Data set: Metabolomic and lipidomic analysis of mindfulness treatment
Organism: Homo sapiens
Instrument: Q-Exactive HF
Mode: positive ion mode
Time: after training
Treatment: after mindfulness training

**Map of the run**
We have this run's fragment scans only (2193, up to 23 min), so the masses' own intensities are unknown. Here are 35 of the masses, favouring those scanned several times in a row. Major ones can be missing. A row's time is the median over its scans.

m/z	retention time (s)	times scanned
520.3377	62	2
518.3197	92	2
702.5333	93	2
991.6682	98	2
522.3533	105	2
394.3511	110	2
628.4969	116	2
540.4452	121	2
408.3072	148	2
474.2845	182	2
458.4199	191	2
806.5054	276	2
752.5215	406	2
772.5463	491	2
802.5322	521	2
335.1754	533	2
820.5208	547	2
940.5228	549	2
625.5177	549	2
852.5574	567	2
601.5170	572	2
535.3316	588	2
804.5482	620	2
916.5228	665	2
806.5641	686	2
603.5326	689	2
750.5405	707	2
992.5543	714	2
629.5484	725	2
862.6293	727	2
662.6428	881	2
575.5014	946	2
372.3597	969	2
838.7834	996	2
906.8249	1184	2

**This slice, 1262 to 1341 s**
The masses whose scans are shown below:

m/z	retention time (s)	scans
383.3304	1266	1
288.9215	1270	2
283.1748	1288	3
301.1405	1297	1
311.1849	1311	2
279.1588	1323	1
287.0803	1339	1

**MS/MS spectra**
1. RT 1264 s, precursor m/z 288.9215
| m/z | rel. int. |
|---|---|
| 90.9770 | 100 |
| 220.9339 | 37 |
Likely inorganic or metal-containing ion. Estimated probability 0.80.

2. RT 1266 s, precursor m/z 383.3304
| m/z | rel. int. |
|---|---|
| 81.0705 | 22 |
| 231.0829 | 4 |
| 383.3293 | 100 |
Best ion formula, uncertain: C27H43O+. This scan alone may not settle the call. Estimated probability 0.88.
Possible structures for C27H42O [M+H]+ (probability):
- CC(C)CCCC(C)C1CCC2C3CC=C4C(=O)C=CCC4(C)C3CCC12C, p=27%
- CC(C)CCCC(C)C1CCC2C3C(C=O)=C4C=CCCC4(C)C3CCC12C, p=8%
- CC(C)CCCC(C)C1CCC2C3CC=C4C=C(O)C=CC4(C)C3CCC12C, p=7%
- CC(C)CCCC(C)C1CCC2C3C=CC4CC(=O)C=CC4(C)C3CCC12C, p=5%
- other, p=53%
Assigned peaks:
- 383.3293 precursor
- 81.0705 C6H9+

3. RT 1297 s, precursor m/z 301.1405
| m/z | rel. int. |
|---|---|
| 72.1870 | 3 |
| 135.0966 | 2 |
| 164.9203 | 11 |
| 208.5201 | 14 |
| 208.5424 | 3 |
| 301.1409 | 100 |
The ion is C16H22NaO4+. Another ion of the same compound would help confirm this.

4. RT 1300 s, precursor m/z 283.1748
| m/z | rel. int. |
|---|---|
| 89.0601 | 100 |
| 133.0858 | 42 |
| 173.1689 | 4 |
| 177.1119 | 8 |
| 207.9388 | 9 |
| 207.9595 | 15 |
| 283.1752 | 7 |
Likely Hexaethylene glycol, OCCOCCOCCOCCOCCOCCO or a close isomer (C12H26O7, [M+H]+). Estimated probability 0.79.
Possible structures for C12H26O7 [M+H]+ (probability):
- Hexaethylene glycol, OCCOCCOCCOCCOCCOCCO, p=41%
- other, p=59%
Assigned peaks:
- 283.1752 precursor
- 177.1119 C8H17O4+
- 133.0858 C6H13O3+
- 89.0601 C4H9O2+

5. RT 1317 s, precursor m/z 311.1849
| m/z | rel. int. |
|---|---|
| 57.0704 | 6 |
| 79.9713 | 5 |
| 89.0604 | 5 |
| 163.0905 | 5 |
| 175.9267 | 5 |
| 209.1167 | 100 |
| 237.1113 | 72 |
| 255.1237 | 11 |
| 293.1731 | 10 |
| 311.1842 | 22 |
C17H27O5+; most likely C17H26O5 as [M+H]+. No structure assigned. Estimated probability 0.82.
Assigned peaks:
- 311.1842 precursor
- 255.1237 C13H19O5+
- 209.1167 C12H17O3+
- 57.0704 C4H9+

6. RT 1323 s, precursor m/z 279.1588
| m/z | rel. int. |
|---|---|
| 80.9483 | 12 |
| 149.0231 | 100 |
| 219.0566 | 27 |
C16H23O4+; most likely C16H22O4 as [M+H]+. No structure assigned. Estimated probability 0.98. Class: Benzene and substituted derivatives.
Assigned peaks:
- 149.0231 C8H5O3+

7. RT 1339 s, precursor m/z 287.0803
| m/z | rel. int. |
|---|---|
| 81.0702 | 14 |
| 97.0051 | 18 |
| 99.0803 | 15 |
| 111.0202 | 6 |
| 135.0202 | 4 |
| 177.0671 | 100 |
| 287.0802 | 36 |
[M+H]+ of C9H20O6P2; a weak lead is CCC1(COP(C)(=O)OC)COP(C)(=O)OC1 or something close to it. Estimated probability 0.53. Class: Organooxygen compounds.
Possible structures for C9H20O6P2 [M+H]+ (probability):
- CCC1(COP(C)(=O)OC)COP(C)(=O)OC1, p=46%
- other, p=54%
Assigned peaks:
- 287.0802 precursor
- 177.0671 C7H14O3P+
- 135.0202 C4H8O3P+
- 111.0202 C2H8O3P+
- 99.0803 C6H11O+
- 97.0051 CH6O3P+
- 81.0702 C6H9+

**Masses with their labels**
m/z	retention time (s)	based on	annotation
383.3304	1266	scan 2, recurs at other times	tentatively C27H43O+ (perhaps background, or a peak's tail)
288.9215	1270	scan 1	probably an inorganic or metal-containing ion
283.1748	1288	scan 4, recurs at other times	likely Hexaethylene glycol or an isomer, C12H26O7 [M+H]+, usually a lab contaminant (perhaps background, or a peak's tail)
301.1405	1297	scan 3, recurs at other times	probably C16H22NaO4+ (perhaps background, or a peak's tail)
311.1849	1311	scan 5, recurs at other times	probably C17H26O5 [M+H]+ (perhaps background, or a peak's tail)
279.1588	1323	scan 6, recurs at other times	probably C16H22O4 [M+H]+ (perhaps background, or a peak's tail)
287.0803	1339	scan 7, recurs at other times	tentatively CCC1(COP(C)(=O)OC)COP(C)(=O)OC1 or an isomer, C9H20O6P2 [M+H]+, usually a lab contaminant (perhaps background, or a peak's tail)